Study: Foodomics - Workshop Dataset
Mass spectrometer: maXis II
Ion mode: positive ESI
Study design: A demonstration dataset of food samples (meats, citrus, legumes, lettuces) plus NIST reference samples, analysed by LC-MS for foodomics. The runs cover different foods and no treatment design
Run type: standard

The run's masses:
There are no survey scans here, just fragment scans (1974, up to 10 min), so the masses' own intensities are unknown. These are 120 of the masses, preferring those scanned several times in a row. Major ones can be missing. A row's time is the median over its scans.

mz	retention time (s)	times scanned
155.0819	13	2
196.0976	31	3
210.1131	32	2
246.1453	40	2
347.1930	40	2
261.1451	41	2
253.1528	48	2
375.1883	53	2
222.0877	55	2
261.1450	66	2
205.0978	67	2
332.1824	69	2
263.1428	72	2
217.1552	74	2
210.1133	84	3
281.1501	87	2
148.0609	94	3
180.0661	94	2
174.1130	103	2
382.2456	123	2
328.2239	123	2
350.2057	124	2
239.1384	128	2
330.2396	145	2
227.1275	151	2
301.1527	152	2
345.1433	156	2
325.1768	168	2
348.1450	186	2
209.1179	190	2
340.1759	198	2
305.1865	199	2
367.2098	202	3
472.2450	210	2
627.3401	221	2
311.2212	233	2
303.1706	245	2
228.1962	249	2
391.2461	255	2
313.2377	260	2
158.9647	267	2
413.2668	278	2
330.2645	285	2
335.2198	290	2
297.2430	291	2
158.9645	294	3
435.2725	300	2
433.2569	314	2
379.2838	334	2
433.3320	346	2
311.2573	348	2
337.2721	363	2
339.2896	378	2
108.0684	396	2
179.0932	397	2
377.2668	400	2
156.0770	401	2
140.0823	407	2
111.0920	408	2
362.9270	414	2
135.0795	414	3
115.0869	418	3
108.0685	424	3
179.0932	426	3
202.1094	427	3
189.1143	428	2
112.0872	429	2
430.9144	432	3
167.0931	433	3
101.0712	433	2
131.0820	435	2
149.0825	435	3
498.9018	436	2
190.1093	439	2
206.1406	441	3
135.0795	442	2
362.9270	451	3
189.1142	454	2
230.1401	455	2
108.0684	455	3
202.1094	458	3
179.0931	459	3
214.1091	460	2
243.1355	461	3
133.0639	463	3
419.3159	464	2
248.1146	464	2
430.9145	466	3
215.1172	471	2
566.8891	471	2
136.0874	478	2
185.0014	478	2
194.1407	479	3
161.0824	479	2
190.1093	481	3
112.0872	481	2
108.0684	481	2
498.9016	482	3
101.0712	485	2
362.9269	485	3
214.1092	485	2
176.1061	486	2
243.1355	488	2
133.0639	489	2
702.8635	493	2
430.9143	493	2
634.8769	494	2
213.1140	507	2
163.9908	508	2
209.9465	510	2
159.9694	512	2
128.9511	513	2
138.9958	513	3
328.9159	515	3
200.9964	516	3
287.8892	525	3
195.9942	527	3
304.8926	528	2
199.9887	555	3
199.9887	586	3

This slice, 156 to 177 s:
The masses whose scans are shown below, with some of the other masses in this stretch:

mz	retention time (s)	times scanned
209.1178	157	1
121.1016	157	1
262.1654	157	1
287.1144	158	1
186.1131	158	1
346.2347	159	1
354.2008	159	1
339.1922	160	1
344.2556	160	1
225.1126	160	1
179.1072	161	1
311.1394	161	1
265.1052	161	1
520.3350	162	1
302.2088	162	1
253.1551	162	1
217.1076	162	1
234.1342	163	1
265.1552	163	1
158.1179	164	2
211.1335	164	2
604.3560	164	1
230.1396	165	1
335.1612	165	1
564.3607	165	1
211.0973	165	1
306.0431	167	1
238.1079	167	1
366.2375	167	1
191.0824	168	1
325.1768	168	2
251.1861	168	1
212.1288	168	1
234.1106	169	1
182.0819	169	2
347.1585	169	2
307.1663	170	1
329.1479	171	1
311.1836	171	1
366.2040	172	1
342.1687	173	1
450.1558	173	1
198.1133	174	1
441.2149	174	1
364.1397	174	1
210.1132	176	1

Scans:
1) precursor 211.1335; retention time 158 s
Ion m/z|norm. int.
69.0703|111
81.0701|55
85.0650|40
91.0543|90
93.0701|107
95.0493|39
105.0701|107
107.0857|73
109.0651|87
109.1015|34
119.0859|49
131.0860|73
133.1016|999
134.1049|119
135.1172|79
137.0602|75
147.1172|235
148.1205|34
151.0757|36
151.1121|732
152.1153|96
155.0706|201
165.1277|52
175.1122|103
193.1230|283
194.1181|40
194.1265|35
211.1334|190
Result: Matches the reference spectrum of Jasmonic acid. Formula C12H18O3, ion [M+H]+, structure C(C)C=CCC1C(=O)CCC1CC(=O)O.
Annotated peaks:
  211.1334 C12H19O3+ (precursor)
  193.1230 C12H17O2+ (loss of H2O)
  175.1122 C12H15O+ (loss of 2 H2O)
  165.1277 C11H17O+ (loss of CH2O2)
  155.0706 C8H11O3+ (loss of C4H8)
  151.1121 C10H15O+ (loss of C2H4O2)
  151.0757 C9H11O2+ (loss of C3H8O)
  147.1172 C11H15+ (loss of CH2O2 + H2O)
  137.0602 C8H9O2+ (loss of C4H10O)
  133.1016 C10H13+ (loss of C2H6O3)
  131.0860 C10H11+
  119.0859 C9H11+ (loss of C3H8O3)
  109.1015 C8H13+
  109.0651 C7H9O+
  107.0857 C8H11+
  105.0701 C8H9+
  95.0493 C6H7O+
  93.0701 C7H9+
  91.0543 C7H7+
  85.0650 C5H9O+
  81.0701 C6H9+
  69.0703 C5H9+

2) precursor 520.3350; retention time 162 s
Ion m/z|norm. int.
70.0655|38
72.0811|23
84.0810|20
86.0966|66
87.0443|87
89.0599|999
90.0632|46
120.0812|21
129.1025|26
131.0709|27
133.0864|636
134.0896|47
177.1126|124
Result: Ion formula C22H50NO12+; adduct and structure open. (p = 0.98). Class: Organooxygen compounds.
Annotated peaks:
  177.1126 C8H17O4+
  133.0864 C6H13O3+
  89.0599 C4H9O2+
  87.0443 C4H7O2+

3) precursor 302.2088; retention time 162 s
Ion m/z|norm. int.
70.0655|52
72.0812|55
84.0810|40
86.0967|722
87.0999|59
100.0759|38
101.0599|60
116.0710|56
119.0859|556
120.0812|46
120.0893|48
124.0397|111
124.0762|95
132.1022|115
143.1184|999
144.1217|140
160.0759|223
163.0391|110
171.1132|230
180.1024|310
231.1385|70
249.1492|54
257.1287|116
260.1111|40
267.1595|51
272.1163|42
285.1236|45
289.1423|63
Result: C14H28N3O4+; most likely C14H27N3O4 as [M+H]+. No structure assigned. (p = 0.94).
Annotated peaks:
  171.1132 C8H15N2O2+
  163.0391 C9H7O3+
  160.0759 C10H10NO+
  143.1184 C7H15N2O+
  132.1022 C6H14NO2+
  124.0762 C7H10NO+
  124.0397 C6H6NO2+
  120.0812 C8H10N+
  119.0859 C9H11+
  116.0710 C5H10NO2+
  101.0599 C5H9O2+
  86.0967 C5H12N+
  72.0812 C4H10N+
  70.0655 C4H8N+
Chance of each structure for C14H27N3O4 [M+H]+:
  Gly-Ile-Ile, CCC(C)C(NC(=O)C(NC(=O)CN)C(C)CC)C(=O)O: 0.07
  Gly-Leu-Ile, CCC(C)C(NC(=O)C(CC(C)C)NC(=O)CN)C(=O)O: 0.04
  Gly-Ile-Leu, CCC(C)C(NC(=O)CN)C(=O)NC(CC(C)C)C(=O)O: 0.03
  not listed: 0.86

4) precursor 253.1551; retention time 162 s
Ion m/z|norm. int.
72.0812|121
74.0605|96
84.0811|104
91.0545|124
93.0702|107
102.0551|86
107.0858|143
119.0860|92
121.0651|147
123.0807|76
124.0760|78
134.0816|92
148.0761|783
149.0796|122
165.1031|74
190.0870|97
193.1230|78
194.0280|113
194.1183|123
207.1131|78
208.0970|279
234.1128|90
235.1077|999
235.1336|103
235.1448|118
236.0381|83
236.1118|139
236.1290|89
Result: Best ion formula, uncertain: C13H21N2O3+. (p = 0.69).
Annotated peaks:
  236.1290 C13H18NO3+ (loss of NH3)
  235.1448 C13H19N2O2+ (loss of H2O)
  208.0970 C11H14NO3+ (loss of C2H7N)
  207.1131 C11H15N2O2+ (loss of C2H6O)
  194.1183 C11H16NO2+ (loss of C2H5NO)
  193.1230 C12H17O2+ (loss of CH4N2O)
  190.0870 C11H12NO2+
  165.1031 C9H13N2O+ (loss of C4H8O2)
  148.0761 C9H10NO+
  134.0816 C5H12NO3+
  124.0760 C7H10NO+
  123.0807 C8H11O+
  121.0651 C8H9O+
  119.0860 C9H11+
  107.0858 C8H11+
  102.0551 C4H8NO2+
  93.0702 C7H9+
  91.0545 C7H7+
  84.0811 C5H10N+
  74.0605 C3H8NO+
  72.0812 C4H10N+

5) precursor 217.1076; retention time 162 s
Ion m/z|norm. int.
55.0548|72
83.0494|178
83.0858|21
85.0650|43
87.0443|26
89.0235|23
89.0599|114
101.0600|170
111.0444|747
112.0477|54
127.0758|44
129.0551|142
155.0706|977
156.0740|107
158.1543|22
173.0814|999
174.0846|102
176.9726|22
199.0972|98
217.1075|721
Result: Ion formula C10H17O5+; adduct and structure open. (p = 0.99).
Annotated peaks:
  217.1075 C10H17O5+ (precursor)
  199.0972 C10H15O4+ (loss of H2O)
  173.0814 C8H13O4+ (loss of C2H4O)
  155.0706 C8H11O3+ (loss of C2H6O2)
  129.0551 C6H9O3+ (loss of C4H8O2)
  127.0758 C7H11O2+ (loss of C3H6O3)
  111.0444 C6H7O2+
  101.0600 C5H9O2+
  89.0599 C4H9O2+
  85.0650 C5H9O+
  83.0494 C5H7O+
  55.0548 C4H7+

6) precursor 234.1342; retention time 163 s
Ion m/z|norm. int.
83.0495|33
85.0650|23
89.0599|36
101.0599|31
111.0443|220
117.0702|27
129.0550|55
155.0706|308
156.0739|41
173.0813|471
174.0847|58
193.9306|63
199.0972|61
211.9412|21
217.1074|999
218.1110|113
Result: Ion formula C10H20NO5+; adduct and structure open. (p = 1.00).
Annotated peaks:
  217.1074 C10H17O5+ (loss of NH3)
  199.0972 C10H15O4+ (loss of H2O + NH3)
  173.0813 C8H13O4+ (loss of C2H7NO)
  155.0706 C8H11O3+
  129.0550 C6H9O3+
  111.0443 C6H7O2+

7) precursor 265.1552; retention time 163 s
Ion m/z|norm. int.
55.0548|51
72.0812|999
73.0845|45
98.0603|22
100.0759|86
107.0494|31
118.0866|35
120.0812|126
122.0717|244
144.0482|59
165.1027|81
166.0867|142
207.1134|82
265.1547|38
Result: Formula C14H20N2O3, ion [M+H]+. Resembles Valylphenylalanine (CC(C)C(N)C(=O)NC(Cc1ccccc1)C(=O)O) but not peak for peak; possibly an isomer.
Annotated peaks:
  265.1547 C14H21N2O3+ (precursor)
  166.0867 C9H12NO2+ (loss of C5H9NO)
  120.0812 C8H10N+
  107.0494 C7H7O+
  100.0759 C5H10NO+
  72.0812 C4H10N+
  55.0548 C4H7+

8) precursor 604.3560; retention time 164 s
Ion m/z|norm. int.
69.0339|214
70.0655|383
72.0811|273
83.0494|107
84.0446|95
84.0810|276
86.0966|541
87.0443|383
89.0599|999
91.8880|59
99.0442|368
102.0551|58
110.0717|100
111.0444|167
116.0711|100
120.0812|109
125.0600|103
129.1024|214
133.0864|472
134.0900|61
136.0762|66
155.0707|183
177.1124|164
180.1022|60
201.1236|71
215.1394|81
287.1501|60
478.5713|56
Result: Low-mass fragments fit 155.0707 C8H11O3+, 136.0762 C8H10NO+, 133.0864 C6H13O3+, 129.1024 C6H13N2O+, 125.0600 C7H9O2+, 120.0812 C8H10N+, 116.0711 C5H10NO2+, 111.0444 C6H7O2+, 110.0717 C5H8N3+, 102.0551 C4H8NO2+, 99.0442 C5H7O2+, 89.0599 C4H9O2+, 87.0443 C4H7O2+, 86.0966 C5H12N+, 84.0810 C5H10N+, 84.0446 C4H6NO+, 83.0494 C5H7O+, 72.0811 C4H10N+, 70.0655 C4H8N+, 69.0339 C4H5O+. Formula candidates: C27H50N5O10+, score 0.11. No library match.

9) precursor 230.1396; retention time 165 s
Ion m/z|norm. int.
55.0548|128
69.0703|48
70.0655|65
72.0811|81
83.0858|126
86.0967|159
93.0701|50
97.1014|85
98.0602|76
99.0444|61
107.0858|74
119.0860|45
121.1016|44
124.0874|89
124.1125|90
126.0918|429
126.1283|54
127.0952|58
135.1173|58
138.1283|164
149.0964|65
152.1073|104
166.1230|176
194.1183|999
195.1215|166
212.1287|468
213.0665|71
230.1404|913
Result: C11H20NO4+; most likely C11H19NO4 as [M+H]+. No structure assigned. (p = 0.86).
Annotated peaks:
  230.1404 C11H20NO4+ (precursor)
  212.1287 C11H18NO3+ (loss of H2O)
  194.1183 C11H16NO2+ (loss of 2 H2O)
  166.1230 C10H16NO+ (loss of CH2O2 + H2O)
  152.1073 C9H14NO+ (loss of C2H6O3)
  149.0964 C10H13O+
  138.1283 C9H16N+ (loss of C2H4O4)
  135.1173 C10H15+ (loss of CH5NO4)
  126.1283 C8H16N+
  126.0918 C7H12NO+
  124.1125 C8H14N+
  121.1016 C9H13+
  119.0860 C9H11+
  107.0858 C8H11+
  99.0444 C5H7O2+
  98.0602 C5H8NO+
  97.1014 C7H13+
  93.0701 C7H9+
  86.0967 C5H12N+
  83.0858 C6H11+
  72.0811 C4H10N+
  70.0655 C4H8N+
  69.0703 C5H9+
  55.0548 C4H7+

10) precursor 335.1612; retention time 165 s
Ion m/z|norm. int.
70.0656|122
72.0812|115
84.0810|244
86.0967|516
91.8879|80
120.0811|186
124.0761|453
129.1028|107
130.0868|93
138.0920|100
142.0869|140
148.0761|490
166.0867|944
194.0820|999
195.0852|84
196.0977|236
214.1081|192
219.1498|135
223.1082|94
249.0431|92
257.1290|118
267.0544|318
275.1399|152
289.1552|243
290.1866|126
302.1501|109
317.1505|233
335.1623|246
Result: C17H23N2O5+; most likely C17H22N2O5 as [M+H]+. No structure assigned. (p = 0.72).
Annotated peaks:
  335.1623 C17H23N2O5+ (precursor)
  317.1505 C17H21N2O4+ (loss of H2O)
  289.1552 C16H21N2O3+ (loss of CH2O2)
  275.1399 C15H19N2O3+ (loss of C2H4O2)
  257.1290 C15H17N2O2+ (loss of C2H6O3)
  223.1082 C11H15N2O3+
  219.1498 C13H19N2O+
  214.1081 C10H16NO4+
  196.0977 C10H14NO3+
  194.0820 C10H12NO3+
  166.0867 C9H12NO2+
  148.0761 C9H10NO+
  142.0869 C7H12NO2+
  138.0920 C8H12NO+
  130.0868 C6H12NO2+
  129.1028 C6H13N2O+
  124.0761 C7H10NO+
  120.0811 C8H10N+
  86.0967 C5H12N+
  84.0810 C5H10N+
  72.0812 C4H10N+
  70.0656 C4H8N+

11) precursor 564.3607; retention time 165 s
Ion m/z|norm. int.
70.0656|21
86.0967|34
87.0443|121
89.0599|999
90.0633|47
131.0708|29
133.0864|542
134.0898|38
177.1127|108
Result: Tentative: dodecaethylene glycol (C24H50O13, [M+NH4]+), OCCOCCOCCOCCOCCOCCOCCOCCOCCOCCOCCOCCO, or a close isomer.
Annotated peaks:
  177.1127 C8H17O4+
  133.0864 C6H13O3+
  131.0708 C6H11O3+
  89.0599 C4H9O2+
  87.0443 C4H7O2+

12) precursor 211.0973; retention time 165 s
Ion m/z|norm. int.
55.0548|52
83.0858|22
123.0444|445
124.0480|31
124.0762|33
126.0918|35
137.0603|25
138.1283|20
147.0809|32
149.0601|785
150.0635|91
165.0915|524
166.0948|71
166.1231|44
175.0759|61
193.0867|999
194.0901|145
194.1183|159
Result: C11H15O4+; most likely C11H14O4 as [M+H]+. No structure assigned. (p = 0.99).
Annotated peaks:
  193.0867 C11H13O3+ (loss of H2O)
  175.0759 C11H11O2+ (loss of 2 H2O)
  165.0915 C10H13O2+ (loss of CH2O2)
  149.0601 C9H9O2+ (loss of C2H6O2)
  123.0444 C7H7O2+ (loss of C4H8O2)
  55.0548 C4H7+
Chance of each structure for C11H14O4 [M+H]+:
  O=C(O)CCCCc1cc(O)cc(O)c1: 0.42
  5-34DiHydroxyPhenylValeric acid, O=C(O)CCCCc1ccc(O)c(O)c1: 0.08
  not listed: 0.50

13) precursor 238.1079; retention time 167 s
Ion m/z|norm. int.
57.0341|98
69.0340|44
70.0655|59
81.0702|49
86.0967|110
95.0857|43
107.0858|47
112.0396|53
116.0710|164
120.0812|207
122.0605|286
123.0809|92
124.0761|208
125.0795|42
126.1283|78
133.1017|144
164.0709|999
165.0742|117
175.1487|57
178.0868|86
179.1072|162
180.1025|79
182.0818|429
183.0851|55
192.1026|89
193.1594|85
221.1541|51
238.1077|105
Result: C12H16NO4+; most likely C12H15NO4 as [M+H]+. No structure assigned. (p = 0.97).
Annotated peaks:
  238.1077 C12H16NO4+ (precursor)
  192.1026 C11H14NO2+ (loss of CH2O2)
  182.0818 C9H12NO3+ (loss of C3H4O)
  180.1025 C10H14NO2+ (loss of C2H2O2)
  179.1072 C11H15O2+ (loss of CHNO2)
  178.0868 C10H12NO2+ (loss of C2H4O2)
  164.0709 C9H10NO2+ (loss of C3H6O2)
  133.1017 C10H13+
  124.0761 C7H10NO+
  123.0809 C8H11O+
  122.0605 C7H8NO+
  120.0812 C8H10N+
  116.0710 C5H10NO2+
  112.0396 C5H6NO2+
  107.0858 C8H11+
  95.0857 C7H11+
  86.0967 C5H12N+
  81.0702 C6H9+
  70.0655 C4H8N+
  69.0340 C4H5O+
  57.0341 C3H5O+

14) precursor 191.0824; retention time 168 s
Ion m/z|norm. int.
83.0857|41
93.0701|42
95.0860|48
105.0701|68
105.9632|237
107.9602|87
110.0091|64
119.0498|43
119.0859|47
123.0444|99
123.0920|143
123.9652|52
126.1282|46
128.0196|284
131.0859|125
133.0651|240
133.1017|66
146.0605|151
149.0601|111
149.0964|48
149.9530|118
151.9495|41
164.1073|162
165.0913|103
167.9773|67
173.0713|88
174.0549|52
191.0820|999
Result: Losses from the precursor: NH3 to 174.0549, H2O to 173.0713, CH3NO to 146.0605. Low-mass fragments fit 123.0444 C7H7O2+, 119.0859 C9H11+, 105.0701 C8H9+, 95.0860 C7H11+, 93.0701 C7H9+, 83.0857 C6H11+. Formula: undetermined. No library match.

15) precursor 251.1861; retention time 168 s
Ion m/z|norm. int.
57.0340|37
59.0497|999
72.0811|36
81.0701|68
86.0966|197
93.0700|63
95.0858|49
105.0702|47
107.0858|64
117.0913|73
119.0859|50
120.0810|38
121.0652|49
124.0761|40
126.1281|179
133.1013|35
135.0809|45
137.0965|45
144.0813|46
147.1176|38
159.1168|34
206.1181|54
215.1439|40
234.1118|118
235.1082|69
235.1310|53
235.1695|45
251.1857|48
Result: Low-mass fragments fit 126.1281 C8H16N+, 117.0913 C6H13O2+, 86.0966 C5H12N+, 59.0497 C3H7O+. Formula: undetermined. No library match.

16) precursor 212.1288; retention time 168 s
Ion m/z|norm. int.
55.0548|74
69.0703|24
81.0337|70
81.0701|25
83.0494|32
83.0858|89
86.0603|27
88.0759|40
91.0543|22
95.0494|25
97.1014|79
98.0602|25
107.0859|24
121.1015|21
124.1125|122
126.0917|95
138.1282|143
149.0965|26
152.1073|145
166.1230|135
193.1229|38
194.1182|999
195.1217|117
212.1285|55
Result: Comes out with scan 9, and together they fit one molecule, C11H19NO4, as [M+H]+ there and [M+H-H2O]+ here. That would make the ion C11H18NO3+.
Annotated peaks:
  212.1285 C11H18NO3+ (precursor)
  194.1182 C11H16NO2+ (loss of H2O)
  166.1230 C10H16NO+ (loss of CH2O2)
  152.1073 C9H14NO+ (loss of C2H4O2)
  138.1282 C9H16N+ (loss of C2H2O3)
  126.0917 C7H12NO+ (loss of C4H6O2)
  124.1125 C8H14N+ (loss of C3H4O3)
  97.1014 C7H13+
  83.0858 C6H11+
  81.0337 C5H5O+
  55.0548 C4H7+

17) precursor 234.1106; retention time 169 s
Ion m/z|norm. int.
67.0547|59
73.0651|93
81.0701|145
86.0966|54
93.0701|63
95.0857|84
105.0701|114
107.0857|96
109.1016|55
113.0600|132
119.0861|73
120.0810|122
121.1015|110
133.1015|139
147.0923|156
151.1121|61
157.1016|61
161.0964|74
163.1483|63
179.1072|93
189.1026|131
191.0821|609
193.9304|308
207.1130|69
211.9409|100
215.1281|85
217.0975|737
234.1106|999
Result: Ion formula C11H17NNaO3+; adduct and structure open. This ion alone may not settle the call. Some main peaks are unassigned, so the spectrum may be mixed.

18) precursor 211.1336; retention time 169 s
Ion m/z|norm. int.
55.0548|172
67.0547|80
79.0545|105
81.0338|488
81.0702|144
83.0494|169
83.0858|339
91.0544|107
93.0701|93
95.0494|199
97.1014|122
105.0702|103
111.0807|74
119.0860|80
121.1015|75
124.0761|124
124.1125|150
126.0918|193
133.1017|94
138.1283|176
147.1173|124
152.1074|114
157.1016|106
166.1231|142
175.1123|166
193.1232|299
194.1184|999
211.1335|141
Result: C12H19O3+; most likely C12H18O3 as [M+H]+. No structure assigned. (p = 0.78).
Annotated peaks:
  211.1335 C12H19O3+ (precursor)
  193.1232 C12H17O2+ (loss of H2O)
  175.1123 C12H15O+ (loss of 2 H2O)
  157.1016 C12H13+ (loss of 3 H2O)
  147.1173 C11H15+ (loss of CH2O2 + H2O)
  133.1017 C10H13+ (loss of C2H6O3)
  121.1015 C9H13+ (loss of C3H6O3)
  119.0860 C9H11+ (loss of C3H8O3)
  111.0807 C7H11O+
  105.0702 C8H9+
  97.1014 C7H13+
  95.0494 C6H7O+
  93.0701 C7H9+
  91.0544 C7H7+
  83.0858 C6H11+
  83.0494 C5H7O+
  81.0702 C6H9+
  81.0338 C5H5O+
  79.0545 C6H7+
  67.0547 C5H7+
  55.0548 C4H7+
Chance of each structure for C12H18O3 [M+H]+:
  2-furan-octanoic acid, O=C(O)CCCCCCCc1ccco1: 0.47
  not listed: 0.53

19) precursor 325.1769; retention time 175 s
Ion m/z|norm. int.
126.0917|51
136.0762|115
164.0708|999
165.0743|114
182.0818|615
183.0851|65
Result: Best ion formula, uncertain: C16H25N2O5+. This ion alone may not settle the call. (p = 0.79).
Annotated peaks:
  182.0818 C9H12NO3+
  164.0708 C9H10NO2+
  136.0762 C8H10NO+
  126.0917 C7H12NO+

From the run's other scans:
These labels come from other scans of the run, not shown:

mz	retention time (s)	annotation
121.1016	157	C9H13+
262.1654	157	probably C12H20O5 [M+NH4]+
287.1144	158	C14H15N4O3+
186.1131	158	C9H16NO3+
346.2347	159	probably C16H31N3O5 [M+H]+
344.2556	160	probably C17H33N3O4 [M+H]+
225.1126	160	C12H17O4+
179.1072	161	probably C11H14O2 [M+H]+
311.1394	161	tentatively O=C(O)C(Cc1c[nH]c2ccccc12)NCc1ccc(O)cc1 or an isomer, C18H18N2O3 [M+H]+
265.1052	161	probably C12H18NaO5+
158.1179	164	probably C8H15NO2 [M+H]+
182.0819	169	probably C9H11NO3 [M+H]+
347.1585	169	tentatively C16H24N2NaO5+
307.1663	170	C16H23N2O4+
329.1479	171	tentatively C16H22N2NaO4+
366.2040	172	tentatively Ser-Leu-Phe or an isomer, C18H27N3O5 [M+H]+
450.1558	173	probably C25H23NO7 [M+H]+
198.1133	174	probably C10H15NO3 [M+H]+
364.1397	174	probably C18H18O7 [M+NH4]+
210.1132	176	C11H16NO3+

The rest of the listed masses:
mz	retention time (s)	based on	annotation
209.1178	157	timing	probably [M+H-2H2O]+ of the molecule that gives 262.1654 (C12H20O5)
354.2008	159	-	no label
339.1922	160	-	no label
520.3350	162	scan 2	C22H50NO12+, in a PEG-type series, so probably a contaminant
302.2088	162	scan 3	probably C14H27N3O4 [M+H]+
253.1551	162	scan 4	tentatively C13H21N2O3+
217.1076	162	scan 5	C10H17O5+
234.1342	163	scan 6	C10H20NO5+
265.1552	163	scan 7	tentatively Valylphenylalanine or an isomer, C14H20N2O3 [M+H]+
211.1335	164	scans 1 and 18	putatively Jasmonic acid, C12H18O3 [M+H]+
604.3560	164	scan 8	no label
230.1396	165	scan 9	probably C11H19NO4 [M+H]+
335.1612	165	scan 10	probably C17H22N2O5 [M+H]+
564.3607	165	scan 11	tentatively dodecaethylene glycol or an isomer, C24H50O13 [M+NH4]+, usually a lab contaminant
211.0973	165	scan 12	probably C11H14O4 [M+H]+
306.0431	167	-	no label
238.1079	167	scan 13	probably C12H15NO4 [M+H]+
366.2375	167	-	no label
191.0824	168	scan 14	no label
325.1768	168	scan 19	tentatively C16H25N2O5+
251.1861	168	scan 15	no label
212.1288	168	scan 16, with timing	probably [M+H-H2O]+ of the molecule that gives 230.1396 (C11H19NO4)
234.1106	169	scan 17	probably C11H17NNaO3+ (the spectrum may be mixed)
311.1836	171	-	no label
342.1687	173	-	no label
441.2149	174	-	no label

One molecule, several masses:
- At 157 s, 2 masses probably come from one molecule, C12H20O5: 262.1654 [M+NH4]+ and 209.1178 [M+H-2H2O]+.
- At 165 s, 2 masses probably come from one molecule, C11H19NO4: 230.1396 [M+H]+ and 212.1288 [M+H-H2O]+.